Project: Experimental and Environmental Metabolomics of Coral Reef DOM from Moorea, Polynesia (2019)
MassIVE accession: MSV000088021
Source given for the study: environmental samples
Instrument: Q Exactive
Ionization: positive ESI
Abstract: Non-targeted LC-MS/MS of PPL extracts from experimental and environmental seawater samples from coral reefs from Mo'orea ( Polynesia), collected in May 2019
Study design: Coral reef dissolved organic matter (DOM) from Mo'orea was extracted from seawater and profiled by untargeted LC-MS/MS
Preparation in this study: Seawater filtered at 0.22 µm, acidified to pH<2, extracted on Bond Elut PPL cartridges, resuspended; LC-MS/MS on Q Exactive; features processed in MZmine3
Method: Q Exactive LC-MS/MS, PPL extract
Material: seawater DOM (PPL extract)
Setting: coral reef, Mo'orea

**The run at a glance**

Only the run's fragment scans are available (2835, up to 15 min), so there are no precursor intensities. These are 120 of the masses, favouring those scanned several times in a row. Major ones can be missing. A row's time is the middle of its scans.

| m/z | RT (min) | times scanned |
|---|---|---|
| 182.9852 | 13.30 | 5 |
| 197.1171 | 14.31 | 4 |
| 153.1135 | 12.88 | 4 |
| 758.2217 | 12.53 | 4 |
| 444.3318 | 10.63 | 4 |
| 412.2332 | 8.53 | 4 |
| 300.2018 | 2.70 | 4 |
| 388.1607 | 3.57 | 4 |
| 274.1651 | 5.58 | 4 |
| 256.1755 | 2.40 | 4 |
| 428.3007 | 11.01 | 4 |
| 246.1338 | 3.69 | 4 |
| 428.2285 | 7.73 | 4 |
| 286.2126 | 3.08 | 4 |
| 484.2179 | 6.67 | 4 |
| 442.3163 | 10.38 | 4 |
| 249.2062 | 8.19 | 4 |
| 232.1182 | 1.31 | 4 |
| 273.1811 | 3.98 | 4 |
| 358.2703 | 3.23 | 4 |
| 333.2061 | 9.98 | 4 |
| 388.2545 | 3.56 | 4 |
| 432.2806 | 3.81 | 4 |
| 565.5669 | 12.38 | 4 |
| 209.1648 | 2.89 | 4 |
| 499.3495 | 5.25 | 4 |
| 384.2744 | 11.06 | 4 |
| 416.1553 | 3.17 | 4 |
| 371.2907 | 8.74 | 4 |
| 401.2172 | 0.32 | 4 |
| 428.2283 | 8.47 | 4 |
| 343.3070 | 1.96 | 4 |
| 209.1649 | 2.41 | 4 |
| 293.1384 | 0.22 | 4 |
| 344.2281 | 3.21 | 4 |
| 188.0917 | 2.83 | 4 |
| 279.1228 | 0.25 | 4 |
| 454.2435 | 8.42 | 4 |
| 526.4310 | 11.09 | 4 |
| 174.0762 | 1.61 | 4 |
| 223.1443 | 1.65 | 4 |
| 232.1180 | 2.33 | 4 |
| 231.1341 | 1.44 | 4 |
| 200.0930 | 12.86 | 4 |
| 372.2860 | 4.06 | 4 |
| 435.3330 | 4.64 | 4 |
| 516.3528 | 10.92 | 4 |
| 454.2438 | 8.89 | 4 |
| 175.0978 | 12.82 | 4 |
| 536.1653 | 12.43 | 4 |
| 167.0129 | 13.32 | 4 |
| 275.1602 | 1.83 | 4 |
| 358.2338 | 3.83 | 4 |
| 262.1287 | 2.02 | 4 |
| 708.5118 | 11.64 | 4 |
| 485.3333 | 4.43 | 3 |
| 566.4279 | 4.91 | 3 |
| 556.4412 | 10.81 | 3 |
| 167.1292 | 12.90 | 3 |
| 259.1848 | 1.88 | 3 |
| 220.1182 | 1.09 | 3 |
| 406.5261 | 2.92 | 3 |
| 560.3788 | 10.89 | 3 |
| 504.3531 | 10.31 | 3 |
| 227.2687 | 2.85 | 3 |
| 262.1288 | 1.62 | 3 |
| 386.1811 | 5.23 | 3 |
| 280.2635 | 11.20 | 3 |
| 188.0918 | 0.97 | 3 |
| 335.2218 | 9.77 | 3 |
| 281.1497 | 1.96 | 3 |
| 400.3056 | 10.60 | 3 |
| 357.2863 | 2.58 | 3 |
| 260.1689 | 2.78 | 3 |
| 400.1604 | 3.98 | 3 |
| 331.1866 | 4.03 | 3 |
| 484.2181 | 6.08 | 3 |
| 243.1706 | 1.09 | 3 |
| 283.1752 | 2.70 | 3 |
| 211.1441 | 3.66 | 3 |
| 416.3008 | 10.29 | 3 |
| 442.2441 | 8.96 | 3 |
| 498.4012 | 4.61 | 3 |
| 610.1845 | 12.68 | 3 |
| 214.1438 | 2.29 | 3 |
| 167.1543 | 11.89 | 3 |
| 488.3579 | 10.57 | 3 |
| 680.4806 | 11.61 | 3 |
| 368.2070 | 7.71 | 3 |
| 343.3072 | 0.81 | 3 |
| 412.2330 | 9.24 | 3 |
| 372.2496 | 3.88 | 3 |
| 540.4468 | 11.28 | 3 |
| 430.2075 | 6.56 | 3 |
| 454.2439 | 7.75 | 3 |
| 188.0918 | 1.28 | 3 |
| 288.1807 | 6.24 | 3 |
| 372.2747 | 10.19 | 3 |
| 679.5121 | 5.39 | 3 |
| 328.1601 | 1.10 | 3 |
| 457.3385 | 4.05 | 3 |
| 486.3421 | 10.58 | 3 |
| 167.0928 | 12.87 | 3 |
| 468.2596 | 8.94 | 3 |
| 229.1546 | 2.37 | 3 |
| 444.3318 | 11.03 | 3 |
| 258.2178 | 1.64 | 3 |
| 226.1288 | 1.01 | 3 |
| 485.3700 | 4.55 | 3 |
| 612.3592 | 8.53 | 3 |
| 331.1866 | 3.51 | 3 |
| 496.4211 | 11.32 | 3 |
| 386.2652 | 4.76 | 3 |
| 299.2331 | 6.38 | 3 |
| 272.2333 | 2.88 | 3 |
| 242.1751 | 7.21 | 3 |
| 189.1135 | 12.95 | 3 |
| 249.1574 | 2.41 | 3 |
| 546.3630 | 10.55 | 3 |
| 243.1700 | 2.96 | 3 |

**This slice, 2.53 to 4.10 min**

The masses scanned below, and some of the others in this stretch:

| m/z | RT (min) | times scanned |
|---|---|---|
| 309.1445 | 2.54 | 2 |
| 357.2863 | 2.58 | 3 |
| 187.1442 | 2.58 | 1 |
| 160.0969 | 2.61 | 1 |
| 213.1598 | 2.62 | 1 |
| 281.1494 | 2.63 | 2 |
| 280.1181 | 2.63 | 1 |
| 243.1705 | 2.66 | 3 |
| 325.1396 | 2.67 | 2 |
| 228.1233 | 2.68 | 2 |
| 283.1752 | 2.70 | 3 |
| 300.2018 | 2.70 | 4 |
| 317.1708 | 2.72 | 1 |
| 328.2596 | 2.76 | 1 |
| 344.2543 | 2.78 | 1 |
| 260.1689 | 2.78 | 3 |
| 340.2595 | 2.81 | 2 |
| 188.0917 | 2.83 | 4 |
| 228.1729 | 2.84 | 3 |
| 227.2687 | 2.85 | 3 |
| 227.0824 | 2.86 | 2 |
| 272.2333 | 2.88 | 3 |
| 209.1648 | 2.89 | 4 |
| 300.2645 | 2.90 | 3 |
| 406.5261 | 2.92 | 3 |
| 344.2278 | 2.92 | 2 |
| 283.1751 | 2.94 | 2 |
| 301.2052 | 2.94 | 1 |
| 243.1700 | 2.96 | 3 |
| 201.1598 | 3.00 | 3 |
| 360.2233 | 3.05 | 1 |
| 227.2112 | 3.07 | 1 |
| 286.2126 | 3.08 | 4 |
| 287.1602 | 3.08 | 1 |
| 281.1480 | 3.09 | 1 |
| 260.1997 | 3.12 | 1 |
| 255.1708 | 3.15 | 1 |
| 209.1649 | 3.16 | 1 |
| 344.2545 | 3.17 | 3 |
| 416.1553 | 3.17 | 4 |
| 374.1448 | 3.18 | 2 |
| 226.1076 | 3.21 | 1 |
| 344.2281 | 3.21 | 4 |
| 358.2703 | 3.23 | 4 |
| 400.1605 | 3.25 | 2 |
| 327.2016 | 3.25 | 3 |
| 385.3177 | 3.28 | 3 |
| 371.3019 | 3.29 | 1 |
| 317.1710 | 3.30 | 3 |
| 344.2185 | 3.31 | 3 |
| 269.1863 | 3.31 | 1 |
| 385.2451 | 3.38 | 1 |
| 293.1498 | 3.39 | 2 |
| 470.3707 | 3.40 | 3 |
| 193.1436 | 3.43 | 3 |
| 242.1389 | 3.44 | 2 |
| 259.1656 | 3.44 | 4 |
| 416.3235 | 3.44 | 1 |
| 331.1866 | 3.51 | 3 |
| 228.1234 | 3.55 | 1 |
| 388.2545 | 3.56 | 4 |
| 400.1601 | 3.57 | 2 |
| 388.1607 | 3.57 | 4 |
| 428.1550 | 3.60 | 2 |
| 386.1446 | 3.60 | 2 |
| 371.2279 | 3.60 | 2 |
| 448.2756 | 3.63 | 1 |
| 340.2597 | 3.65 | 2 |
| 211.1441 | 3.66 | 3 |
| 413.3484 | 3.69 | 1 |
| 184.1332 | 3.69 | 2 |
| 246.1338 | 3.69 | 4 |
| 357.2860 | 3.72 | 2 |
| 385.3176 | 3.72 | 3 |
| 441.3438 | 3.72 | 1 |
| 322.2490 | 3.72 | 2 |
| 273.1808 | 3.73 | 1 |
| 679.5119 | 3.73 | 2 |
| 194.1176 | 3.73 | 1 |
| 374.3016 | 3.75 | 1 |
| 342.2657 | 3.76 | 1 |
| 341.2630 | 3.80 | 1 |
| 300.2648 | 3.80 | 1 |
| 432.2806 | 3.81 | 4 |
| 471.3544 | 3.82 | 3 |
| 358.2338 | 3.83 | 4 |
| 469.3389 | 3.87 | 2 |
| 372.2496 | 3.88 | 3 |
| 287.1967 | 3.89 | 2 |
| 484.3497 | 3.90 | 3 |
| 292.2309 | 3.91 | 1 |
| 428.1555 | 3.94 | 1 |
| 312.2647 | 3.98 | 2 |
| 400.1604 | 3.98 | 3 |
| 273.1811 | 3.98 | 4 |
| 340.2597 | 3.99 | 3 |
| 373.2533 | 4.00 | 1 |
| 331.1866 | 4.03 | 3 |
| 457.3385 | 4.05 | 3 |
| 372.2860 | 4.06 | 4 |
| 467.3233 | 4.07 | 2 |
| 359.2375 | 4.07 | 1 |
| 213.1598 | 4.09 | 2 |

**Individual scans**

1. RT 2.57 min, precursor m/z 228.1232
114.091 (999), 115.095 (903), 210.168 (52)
Likely formula C11H17NO4 ([M+H]+, ion C11H18NO4+). Estimated probability 0.73.
Peaks: 114.091: C6H12NO+

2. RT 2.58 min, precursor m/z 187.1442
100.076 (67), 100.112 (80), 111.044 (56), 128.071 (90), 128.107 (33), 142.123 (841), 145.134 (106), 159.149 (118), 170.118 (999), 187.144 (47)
Tentatively N'-propylhexanediamide, CCCNC(=O)CCCCC(N)=O (C9H18N2O2, [M+H]+). Estimated probability 0.56.
Peaks: 100.076: C5H10NO+ | 100.112: C6H14N+ | 128.071: C6H10NO2+ | 142.123: C8H16NO+ | 145.134: C7H17N2O+ | 159.149: C8H19N2O+ | 170.118: C9H16NO2+ | 187.144: precursor
Structure candidates for C9H18N2O2 [M+H]+, most likely first: N'-propylhexanediamide, CCCNC(=O)CCCCC(N)=O 56% | none of these 44%

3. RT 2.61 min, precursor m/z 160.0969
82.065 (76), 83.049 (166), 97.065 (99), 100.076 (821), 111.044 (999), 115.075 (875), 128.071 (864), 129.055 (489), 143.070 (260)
Likely formula C7H13NO3 ([M+H]+, ion C7H14NO3+). Estimated probability 0.96.
Peaks: 82.065: C5H8N+ | 83.049: C5H7O+ | 97.065: C6H9O+ | 100.076: C5H10NO+ | 111.044: C6H7O2+ | 115.075: C6H11O2+ | 128.071: C6H10NO2+ | 129.055: C6H9O3+ | 143.070: C7H11O3+

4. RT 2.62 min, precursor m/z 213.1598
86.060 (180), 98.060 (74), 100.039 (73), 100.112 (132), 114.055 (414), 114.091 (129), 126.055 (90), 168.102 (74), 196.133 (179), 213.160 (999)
The ion is C11H21N2O2+. Estimated probability 1.00.
Peaks: 86.060: C4H8NO+ | 98.060: C5H8NO+ | 100.039: C4H6NO2+ | 100.112: C6H14N+ | 114.055: C5H8NO2+ | 114.091: C6H12NO+ | 126.055: C6H8NO2+ | 168.102: C9H14NO2+ | 196.133: C11H18NO2+ | 213.160: precursor

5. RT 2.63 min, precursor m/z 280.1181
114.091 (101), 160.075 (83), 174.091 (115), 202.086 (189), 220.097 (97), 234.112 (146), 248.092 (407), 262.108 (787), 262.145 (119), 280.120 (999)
The ion is C14H18NO5+. Estimated probability 1.00.
Peaks: 114.091: C6H12NO+ | 160.075: C10H10NO+ | 174.091: C11H12NO+ | 202.086: C12H12NO2+ | 220.097: C12H14NO3+ | 234.112: C13H16NO3+ | 248.092: C13H14NO4+ | 262.108: C14H16NO4+ | 280.120: precursor

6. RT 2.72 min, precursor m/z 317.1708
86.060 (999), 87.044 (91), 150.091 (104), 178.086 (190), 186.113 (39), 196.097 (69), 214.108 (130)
Likely formula C14H24N2O6 ([M+H]+, ion C14H25N2O6+). Estimated probability 0.99.
Peaks: 86.060: C4H8NO+ | 87.044: C4H7O2+ | 150.091: C9H12NO+ | 196.097: C10H14NO3+ | 214.108: C10H16NO4+
Structure candidates for C14H24N2O6 [M+H]+, most likely first: 4-{5-[(3-carboxypropyl)carbamoyl]pentanamido}butanoic acid, O=C(O)CCCNC(=O)CCCCC(=O)NCCCC(=O)O 54% | none of these 46%

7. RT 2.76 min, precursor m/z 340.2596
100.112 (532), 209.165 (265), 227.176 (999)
Ion formula probably C18H34N3O3+. Estimated probability 0.64.
Peaks: 100.112: C6H14N+ | 209.165: C12H21N2O+ | 227.176: C12H23N2O2+
Structure candidates for C18H33N3O3 [M+H]+, most likely first: O=C1CCCCCNC(=O)CCCCC(=O)NCCCCCCN1 (in silico) 11% | O=C1CCCCCNC(=O)CCCCCNC(=O)CCCCCN1 9% | none of these 80%

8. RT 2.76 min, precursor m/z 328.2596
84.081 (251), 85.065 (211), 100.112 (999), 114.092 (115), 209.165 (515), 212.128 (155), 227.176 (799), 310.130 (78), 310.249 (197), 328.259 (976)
Likely formula C17H33N3O3 ([M+H]+, ion C17H34N3O3+). Estimated probability 0.93.
Peaks: 84.081: C5H10N+ | 85.065: C5H9O+ | 100.112: C6H14N+ | 114.092: C6H12NO+ | 209.165: C12H21N2O+ | 212.128: C11H18NO3+ | 227.176: C12H23N2O2+ | 310.249: C17H32N3O2+ | 328.259: precursor

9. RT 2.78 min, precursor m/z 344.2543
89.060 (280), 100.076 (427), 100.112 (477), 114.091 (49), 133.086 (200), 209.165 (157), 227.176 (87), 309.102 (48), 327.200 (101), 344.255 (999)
Likely formula C17H33N3O4 ([M+H]+, ion C17H34N3O4+). Estimated probability 0.94.
Peaks: 100.076: C5H10NO+ | 100.112: C6H14N+ | 114.091: C6H12NO+ | 209.165: C12H21N2O+ | 227.176: C12H23N2O2+ | 344.255: precursor

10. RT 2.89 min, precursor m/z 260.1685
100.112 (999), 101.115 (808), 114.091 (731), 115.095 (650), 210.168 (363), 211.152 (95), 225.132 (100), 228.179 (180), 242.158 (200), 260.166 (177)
Losses from the precursor: H2O to 242.158, H2O + NH3 to 225.132. Small ions: 114.091 C6H12NO+, 100.112 C6H14N+.

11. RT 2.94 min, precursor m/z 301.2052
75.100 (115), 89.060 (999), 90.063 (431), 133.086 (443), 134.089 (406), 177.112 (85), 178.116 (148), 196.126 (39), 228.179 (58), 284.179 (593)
The ion is C12H30NO7+. What was isolated is the M+1 isotope of that ion.

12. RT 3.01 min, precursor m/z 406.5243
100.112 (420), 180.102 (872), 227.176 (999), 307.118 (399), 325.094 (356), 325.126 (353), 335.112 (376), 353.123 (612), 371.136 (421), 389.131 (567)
Small ions: 100.112 C6H14N+.

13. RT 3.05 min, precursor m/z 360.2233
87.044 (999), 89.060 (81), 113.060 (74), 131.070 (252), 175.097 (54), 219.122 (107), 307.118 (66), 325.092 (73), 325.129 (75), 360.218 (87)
Ion formula probably C14H34NO9+. Another ion of the same compound would help confirm this. Estimated probability 0.86.
Peaks: 87.044: C4H7O2+ | 89.060: C4H9O2+ | 113.060: C6H9O2+ | 131.070: C6H11O3+ | 175.097: C8H15O4+

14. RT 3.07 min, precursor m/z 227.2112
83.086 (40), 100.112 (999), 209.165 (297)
Likely formula C13H26N2O ([M+H]+, ion C13H27N2O+). Estimated probability 0.84.
Peaks: 83.086: C6H11+ | 100.112: C6H14N+

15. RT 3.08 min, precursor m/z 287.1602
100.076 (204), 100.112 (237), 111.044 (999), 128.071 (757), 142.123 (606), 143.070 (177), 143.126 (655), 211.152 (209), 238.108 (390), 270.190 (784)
Ion formula probably C13H23N2O5+. Estimated probability 0.57.
Peaks: 100.076: C5H10NO+ | 100.112: C6H14N+ | 111.044: C6H7O2+ | 128.071: C6H10NO2+ | 142.123: C8H16NO+ | 143.070: C7H11O3+ | 238.108: C12H16NO4+

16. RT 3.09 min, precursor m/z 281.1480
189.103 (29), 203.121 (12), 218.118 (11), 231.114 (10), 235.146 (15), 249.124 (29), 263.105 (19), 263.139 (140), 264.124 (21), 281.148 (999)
No annotation.

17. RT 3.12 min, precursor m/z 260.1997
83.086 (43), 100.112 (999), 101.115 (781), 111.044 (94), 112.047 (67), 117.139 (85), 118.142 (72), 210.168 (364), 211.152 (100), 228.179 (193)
Small ions: 100.112 C6H14N+.

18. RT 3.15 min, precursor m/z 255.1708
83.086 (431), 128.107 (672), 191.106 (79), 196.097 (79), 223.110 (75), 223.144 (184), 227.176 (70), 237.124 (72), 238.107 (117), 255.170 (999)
Ion formula probably C13H23N2O3+. Estimated probability 0.52.
Peaks: 83.086: C6H11+ | 128.107: C7H14NO+ | 191.106: C12H15O2+ | 196.097: C10H14NO3+ | 223.144: C12H19N2O2+ | 227.176: C12H23N2O2+ | 255.170: precursor

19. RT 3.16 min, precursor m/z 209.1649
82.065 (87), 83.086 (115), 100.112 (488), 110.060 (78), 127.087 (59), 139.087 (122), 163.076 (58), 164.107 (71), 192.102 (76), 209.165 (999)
The ion is C12H21N2O+. This scan alone may not settle the call. Estimated probability 0.94.
Peaks: 82.065: C5H8N+ | 83.086: C6H11+ | 100.112: C6H14N+ | 110.060: C6H8NO+ | 127.087: C6H11N2O+ | 139.087: C7H11N2O+ | 164.107: C10H14NO+ | 209.165: precursor

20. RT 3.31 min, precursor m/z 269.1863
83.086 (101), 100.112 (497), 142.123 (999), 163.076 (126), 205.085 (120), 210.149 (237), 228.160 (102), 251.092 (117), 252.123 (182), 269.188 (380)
Formula candidates: C14H25N2O3+ 0.24. Small ions: 142.123 C8H16NO+, 100.112 C6H14N+, 83.086 C6H11+.

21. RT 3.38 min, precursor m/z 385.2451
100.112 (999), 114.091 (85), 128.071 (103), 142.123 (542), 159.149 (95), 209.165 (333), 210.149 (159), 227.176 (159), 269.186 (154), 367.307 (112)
Likely formula C18H32N4O5 ([M+H]+, ion C18H33N4O5+). Estimated probability 0.73.
Peaks: 100.112: C6H14N+ | 114.091: C6H12NO+ | 128.071: C6H10NO2+ | 142.123: C8H16NO+ | 159.149: C8H19N2O+ | 209.165: C12H21N2O+ | 210.149: C12H20NO2+ | 227.176: C12H23N2O2+ | 269.186: C14H25N2O3+

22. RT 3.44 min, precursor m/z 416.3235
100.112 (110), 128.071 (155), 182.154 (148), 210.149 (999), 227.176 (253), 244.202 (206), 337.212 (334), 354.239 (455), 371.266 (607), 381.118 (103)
Losses from the precursor: C2H7N to 371.266. Small ions: 128.071 C6H10NO2+, 100.112 C6H14N+.

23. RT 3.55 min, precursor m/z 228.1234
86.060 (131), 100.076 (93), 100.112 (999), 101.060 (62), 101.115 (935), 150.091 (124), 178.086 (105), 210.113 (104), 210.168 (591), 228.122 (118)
The ion is C11H18NO4+.

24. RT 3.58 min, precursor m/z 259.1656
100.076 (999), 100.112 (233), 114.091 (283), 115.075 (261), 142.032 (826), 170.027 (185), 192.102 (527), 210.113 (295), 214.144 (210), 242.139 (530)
Likely formula C12H22N2O4 ([M+H]+, ion C12H23N2O4+). Estimated probability 0.76.
Peaks: 100.076: C5H10NO+ | 100.112: C6H14N+ | 114.091: C6H12NO+ | 115.075: C6H11O2+ | 192.102: C11H14NO2+ | 210.113: C11H16NO3+ | 214.144: C11H20NO3+ | 242.139: C12H20NO4+

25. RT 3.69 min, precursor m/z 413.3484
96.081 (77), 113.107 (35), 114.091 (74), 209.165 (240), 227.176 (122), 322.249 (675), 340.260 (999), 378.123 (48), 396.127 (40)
Formula candidates: C22H45N4O3+ 0.38. Small ions: 114.091 C6H12NO+, 96.081 C6H10N+.

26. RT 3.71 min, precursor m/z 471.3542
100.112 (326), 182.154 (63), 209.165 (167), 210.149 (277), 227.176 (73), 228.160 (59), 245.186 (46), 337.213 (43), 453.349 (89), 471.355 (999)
[M+H]+ of C24H46N4O5; a weak lead is NCCCCCCNC(=O)CCCCC(=O)NCCCCCCNC(=O)CCCCC(=O)O or something close to it. Estimated probability 0.52.
Peaks: 100.112: C6H14N+ | 182.154: C11H20NO+ | 209.165: C12H21N2O+ | 210.149: C12H20NO2+ | 227.176: C12H23N2O2+ | 228.160: C12H22NO3+ | 245.186: C12H25N2O3+ | 471.355: precursor
Structure candidates for C24H46N4O5 [M+H]+, most likely first: NCCCCCCNC(=O)CCCCC(=O)NCCCCCCNC(=O)CCCCC(=O)O 39% | none of these 61%

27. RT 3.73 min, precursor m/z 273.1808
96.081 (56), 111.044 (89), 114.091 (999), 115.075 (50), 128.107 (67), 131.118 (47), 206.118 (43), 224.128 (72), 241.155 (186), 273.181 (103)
Likely formula C13H24N2O4 ([M+H]+, ion C13H25N2O4+). Estimated probability 0.99.
Peaks: 96.081: C6H10N+ | 111.044: C6H7O2+ | 114.091: C6H12NO+ | 115.075: C6H11O2+ | 128.107: C7H14NO+ | 131.118: C6H15N2O+ | 206.118: C12H16NO2+ | 224.128: C12H18NO3+ | 241.155: C12H21N2O3+ | 273.181: precursor
Structure candidates for C13H24N2O4 [M+H]+, most likely first: NC(=O)CCCCCNC(=O)CCCCCC(=O)O (in silico) 7% | COC(=O)CCCCC(=O)NCCCCCC(N)=O (in silico) 5% | none of these 88%

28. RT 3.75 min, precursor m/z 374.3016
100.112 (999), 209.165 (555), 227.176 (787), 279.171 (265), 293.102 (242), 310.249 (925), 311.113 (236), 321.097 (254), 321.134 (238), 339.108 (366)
Small ions: 100.112 C6H14N+.

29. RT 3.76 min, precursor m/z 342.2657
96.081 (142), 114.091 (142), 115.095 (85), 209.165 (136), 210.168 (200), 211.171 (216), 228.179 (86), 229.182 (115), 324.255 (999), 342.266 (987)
Losses from the precursor: H2O to 324.255. Small ions: 114.091 C6H12NO+, 96.081 C6H10N+.

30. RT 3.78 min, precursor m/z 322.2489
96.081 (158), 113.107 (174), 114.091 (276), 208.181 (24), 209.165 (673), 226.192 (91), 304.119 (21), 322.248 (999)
Ion formula probably C18H32N3O2+. Estimated probability 0.83.
Peaks: 96.081: C6H10N+ | 113.107: C6H13N2+ | 114.091: C6H12NO+ | 209.165: C12H21N2O+ | 226.192: C12H24N3O+ | 322.248: precursor

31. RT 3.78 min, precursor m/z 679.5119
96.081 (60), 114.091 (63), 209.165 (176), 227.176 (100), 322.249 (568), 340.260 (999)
Ion formula probably C36H67N6O6+. Estimated probability 0.81.
Peaks: 96.081: C6H10N+ | 114.091: C6H12NO+ | 209.165: C12H21N2O+ | 227.176: C12H23N2O2+ | 322.249: C18H32N3O2+ | 340.260: C18H34N3O3+

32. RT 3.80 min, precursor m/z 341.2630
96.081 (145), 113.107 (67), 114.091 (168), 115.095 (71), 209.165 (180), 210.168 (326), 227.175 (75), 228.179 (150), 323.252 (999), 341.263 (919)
The ion is C18H34N3O3+. What was isolated is the M+1 isotope of that ion.

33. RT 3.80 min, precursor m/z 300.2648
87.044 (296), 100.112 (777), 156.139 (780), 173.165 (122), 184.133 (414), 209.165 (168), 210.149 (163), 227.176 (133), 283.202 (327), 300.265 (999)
Likely formula C16H33N3O2 ([M+H]+, ion C16H34N3O2+). Estimated probability 0.86.
Peaks: 87.044: C4H7O2+ | 100.112: C6H14N+ | 156.139: C9H18NO+ | 173.165: C9H21N2O+ | 184.133: C10H18NO2+ | 227.176: C12H23N2O2+ | 300.265: precursor

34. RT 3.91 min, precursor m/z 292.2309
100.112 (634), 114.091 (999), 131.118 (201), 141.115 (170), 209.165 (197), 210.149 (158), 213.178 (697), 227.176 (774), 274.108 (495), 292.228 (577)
Small ions: 100.112 C6H14N+.

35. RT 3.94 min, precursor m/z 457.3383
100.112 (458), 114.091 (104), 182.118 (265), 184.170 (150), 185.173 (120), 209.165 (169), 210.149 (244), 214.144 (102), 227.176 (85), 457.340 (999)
Likely formula C23H44N4O5 ([M+H]+, ion C23H45N4O5+). Estimated probability 0.87.
Peaks: 100.112: C6H14N+ | 114.091: C6H12NO+ | 182.118: C10H16NO2+ | 184.170: C11H22NO+ | 209.165: C12H21N2O+ | 210.149: C12H20NO2+ | 214.144: C11H20NO3+ | 227.176: C12H23N2O2+ | 457.340: precursor

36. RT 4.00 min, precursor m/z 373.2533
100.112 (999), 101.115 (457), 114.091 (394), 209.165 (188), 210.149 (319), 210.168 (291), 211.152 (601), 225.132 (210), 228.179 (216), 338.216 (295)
Likely formula C18H33N3O5 ([M+H]+, ion C18H34N3O5+). What was isolated is the M+1 isotope of that ion. Estimated probability 0.73.

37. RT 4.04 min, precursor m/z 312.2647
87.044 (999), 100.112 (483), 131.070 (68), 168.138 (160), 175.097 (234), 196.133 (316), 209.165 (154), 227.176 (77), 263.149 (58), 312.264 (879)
Ion formula probably C17H34N3O2+. Estimated probability 0.72.
Peaks: 87.044: C4H7O2+ | 100.112: C6H14N+ | 168.138: C10H18NO+ | 196.133: C11H18NO2+ | 209.165: C12H21N2O+ | 227.176: C12H23N2O2+ | 312.264: precursor

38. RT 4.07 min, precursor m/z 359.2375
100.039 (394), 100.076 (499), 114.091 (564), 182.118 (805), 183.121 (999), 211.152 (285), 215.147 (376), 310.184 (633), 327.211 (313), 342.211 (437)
Losses from the precursor: NH3 to 342.211, CH4O to 327.211. Small ions: 114.091 C6H12NO+, 100.076 C5H10NO+, 100.039 C4H6NO2+.

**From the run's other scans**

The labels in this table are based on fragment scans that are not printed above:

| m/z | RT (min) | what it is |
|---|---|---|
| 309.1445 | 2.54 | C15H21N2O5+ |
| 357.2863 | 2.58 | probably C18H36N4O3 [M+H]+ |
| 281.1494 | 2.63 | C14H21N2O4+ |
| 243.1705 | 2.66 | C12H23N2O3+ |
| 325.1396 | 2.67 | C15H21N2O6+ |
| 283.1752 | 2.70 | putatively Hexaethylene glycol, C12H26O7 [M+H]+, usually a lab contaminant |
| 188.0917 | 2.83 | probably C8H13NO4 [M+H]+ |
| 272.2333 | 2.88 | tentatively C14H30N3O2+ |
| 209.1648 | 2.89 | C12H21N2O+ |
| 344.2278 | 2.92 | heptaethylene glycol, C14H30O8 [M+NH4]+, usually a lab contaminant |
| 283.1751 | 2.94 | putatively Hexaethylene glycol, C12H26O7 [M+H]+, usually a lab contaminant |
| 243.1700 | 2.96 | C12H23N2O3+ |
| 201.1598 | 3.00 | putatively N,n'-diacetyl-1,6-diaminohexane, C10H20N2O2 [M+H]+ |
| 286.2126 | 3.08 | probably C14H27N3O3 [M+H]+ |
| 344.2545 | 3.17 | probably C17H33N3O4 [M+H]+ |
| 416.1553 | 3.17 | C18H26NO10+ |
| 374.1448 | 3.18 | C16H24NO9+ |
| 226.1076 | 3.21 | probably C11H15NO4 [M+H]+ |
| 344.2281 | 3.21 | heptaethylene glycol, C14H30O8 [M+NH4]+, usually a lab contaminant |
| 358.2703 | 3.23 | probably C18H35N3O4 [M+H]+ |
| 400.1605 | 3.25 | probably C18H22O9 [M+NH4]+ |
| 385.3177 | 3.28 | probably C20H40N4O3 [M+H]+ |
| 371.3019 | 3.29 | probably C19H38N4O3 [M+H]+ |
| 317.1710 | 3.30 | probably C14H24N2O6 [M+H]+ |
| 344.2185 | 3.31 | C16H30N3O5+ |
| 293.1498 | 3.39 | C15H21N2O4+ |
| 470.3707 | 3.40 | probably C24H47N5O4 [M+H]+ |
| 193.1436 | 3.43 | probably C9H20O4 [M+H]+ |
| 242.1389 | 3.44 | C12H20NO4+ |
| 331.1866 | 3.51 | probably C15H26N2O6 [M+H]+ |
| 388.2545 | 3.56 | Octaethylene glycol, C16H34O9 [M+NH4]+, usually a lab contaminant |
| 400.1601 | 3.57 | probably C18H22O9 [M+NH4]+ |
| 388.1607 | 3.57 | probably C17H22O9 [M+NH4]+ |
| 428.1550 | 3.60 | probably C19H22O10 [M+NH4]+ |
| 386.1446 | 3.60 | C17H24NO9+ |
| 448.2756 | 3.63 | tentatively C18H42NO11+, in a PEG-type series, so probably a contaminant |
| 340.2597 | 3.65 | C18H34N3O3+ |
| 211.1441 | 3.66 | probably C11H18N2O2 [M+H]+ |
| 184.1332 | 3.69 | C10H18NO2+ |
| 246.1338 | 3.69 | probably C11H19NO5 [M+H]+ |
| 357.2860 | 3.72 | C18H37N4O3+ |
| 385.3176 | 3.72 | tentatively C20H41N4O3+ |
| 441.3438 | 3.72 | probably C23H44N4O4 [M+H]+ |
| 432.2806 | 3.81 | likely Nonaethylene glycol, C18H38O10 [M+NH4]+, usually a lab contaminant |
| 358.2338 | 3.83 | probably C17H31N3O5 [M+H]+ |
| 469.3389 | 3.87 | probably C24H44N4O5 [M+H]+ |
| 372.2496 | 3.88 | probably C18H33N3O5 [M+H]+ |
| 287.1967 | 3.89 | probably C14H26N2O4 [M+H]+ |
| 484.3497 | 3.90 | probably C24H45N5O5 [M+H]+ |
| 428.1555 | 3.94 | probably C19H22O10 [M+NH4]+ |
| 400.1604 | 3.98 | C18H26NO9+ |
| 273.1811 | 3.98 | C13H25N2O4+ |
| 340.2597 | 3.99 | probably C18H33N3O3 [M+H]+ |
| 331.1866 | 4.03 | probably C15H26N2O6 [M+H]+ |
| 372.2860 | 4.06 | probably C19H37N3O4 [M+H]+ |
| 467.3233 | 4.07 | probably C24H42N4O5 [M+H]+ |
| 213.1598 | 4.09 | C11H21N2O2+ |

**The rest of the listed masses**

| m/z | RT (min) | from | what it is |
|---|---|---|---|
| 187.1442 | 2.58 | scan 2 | tentatively N'-propylhexanediamide, C9H18N2O2 [M+H]+, usually a lab contaminant |
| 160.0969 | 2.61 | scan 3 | probably C7H13NO3 [M+H]+ |
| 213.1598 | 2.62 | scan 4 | C11H21N2O2+ |
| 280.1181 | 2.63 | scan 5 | C14H18NO5+ |
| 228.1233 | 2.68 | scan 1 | probably C11H17NO4 [M+H]+ |
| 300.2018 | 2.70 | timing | probably [M+NH4]+ of the molecule that gives 283.1752 (putatively Hexaethylene glycol), usually a lab contaminant |
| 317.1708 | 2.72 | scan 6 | probably C14H24N2O6 [M+H]+ |
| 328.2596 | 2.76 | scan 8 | probably C17H33N3O3 [M+H]+ |
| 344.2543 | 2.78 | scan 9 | probably C17H33N3O4 [M+H]+ |
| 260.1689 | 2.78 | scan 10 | unlabelled |
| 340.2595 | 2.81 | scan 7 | tentatively C18H34N3O3+ |
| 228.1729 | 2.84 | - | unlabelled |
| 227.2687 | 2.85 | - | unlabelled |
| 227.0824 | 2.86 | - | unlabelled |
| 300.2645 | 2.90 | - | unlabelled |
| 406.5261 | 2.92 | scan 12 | unlabelled |
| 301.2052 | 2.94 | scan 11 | perhaps an isotope peak of C12H30NO7+ |
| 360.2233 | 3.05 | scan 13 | tentatively C14H34NO9+, in a PEG-type series, so probably a contaminant |
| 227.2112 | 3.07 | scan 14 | probably C13H26N2O [M+H]+ |
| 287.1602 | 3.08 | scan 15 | tentatively C13H23N2O5+ |
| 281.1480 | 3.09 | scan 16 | unlabelled |
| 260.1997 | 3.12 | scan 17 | unlabelled |
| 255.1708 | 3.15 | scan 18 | tentatively C13H23N2O3+ |
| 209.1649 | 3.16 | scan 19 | probably C12H21N2O+ |
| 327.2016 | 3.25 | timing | probably [M+H]+ of the molecule that gives 344.2281 (heptaethylene glycol), usually a lab contaminant |
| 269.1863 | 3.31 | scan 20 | unlabelled |
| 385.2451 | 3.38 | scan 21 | probably C18H32N4O5 [M+H]+ |
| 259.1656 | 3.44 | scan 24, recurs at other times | probably C12H22N2O4 [M+H]+ (perhaps background, or a peak's tail) |
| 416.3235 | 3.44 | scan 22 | unlabelled |
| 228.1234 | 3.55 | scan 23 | probably C11H18NO4+ |
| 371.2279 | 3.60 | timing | probably [M+H]+ of the molecule that gives 388.2545 (Octaethylene glycol), usually a lab contaminant |
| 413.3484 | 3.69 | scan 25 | unlabelled |
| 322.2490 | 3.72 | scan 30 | tentatively C18H32N3O2+ |
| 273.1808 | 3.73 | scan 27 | probably C13H24N2O4 [M+H]+ |
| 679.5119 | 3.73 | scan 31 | tentatively C36H67N6O6+ |
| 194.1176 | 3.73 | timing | probably [M+H-NH3]+ of the molecule that gives 211.1441 (C11H18N2O2) |
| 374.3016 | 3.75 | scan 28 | unlabelled |
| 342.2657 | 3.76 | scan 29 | unlabelled |
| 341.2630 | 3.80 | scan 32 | perhaps an isotope peak of C18H34N3O3+ |
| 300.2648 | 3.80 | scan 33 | probably C16H33N3O2 [M+H]+ |
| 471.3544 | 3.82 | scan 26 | tentatively NCCCCCCNC(=O)CCCCC(=O)NCCCCCCNC(=O)CCCCC(=O)O or an isomer, C24H46N4O5 [M+H]+, usually a lab contaminant |
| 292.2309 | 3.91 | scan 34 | unlabelled |
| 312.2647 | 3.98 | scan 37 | tentatively C17H34N3O2+ |
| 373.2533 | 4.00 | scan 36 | perhaps an isotope peak of C18H34N3O5+ |
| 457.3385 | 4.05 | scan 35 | probably C23H44N4O5 [M+H]+ |
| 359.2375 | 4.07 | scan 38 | unlabelled |

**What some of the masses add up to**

- At 2.70 min, 2 masses probably come from one molecule, putatively Hexaethylene glycol (C12H26O7), usually a lab contaminant: 283.1752 [M+H]+ and 300.2018 [M+NH4]+.
- At 3.21 min, 2 masses probably come from one molecule, heptaethylene glycol (C14H30O8), usually a lab contaminant: 344.2281 [M+NH4]+ and 327.2016 [M+H]+.
- At 3.56 min, 2 masses probably come from one molecule, Octaethylene glycol (C16H34O9), usually a lab contaminant: 388.2545 [M+NH4]+ and 371.2279 [M+H]+.
- At 3.66 min, 2 masses probably come from one molecule, C11H18N2O2: 211.1441 [M+H]+ and 194.1176 [M+H-NH3]+.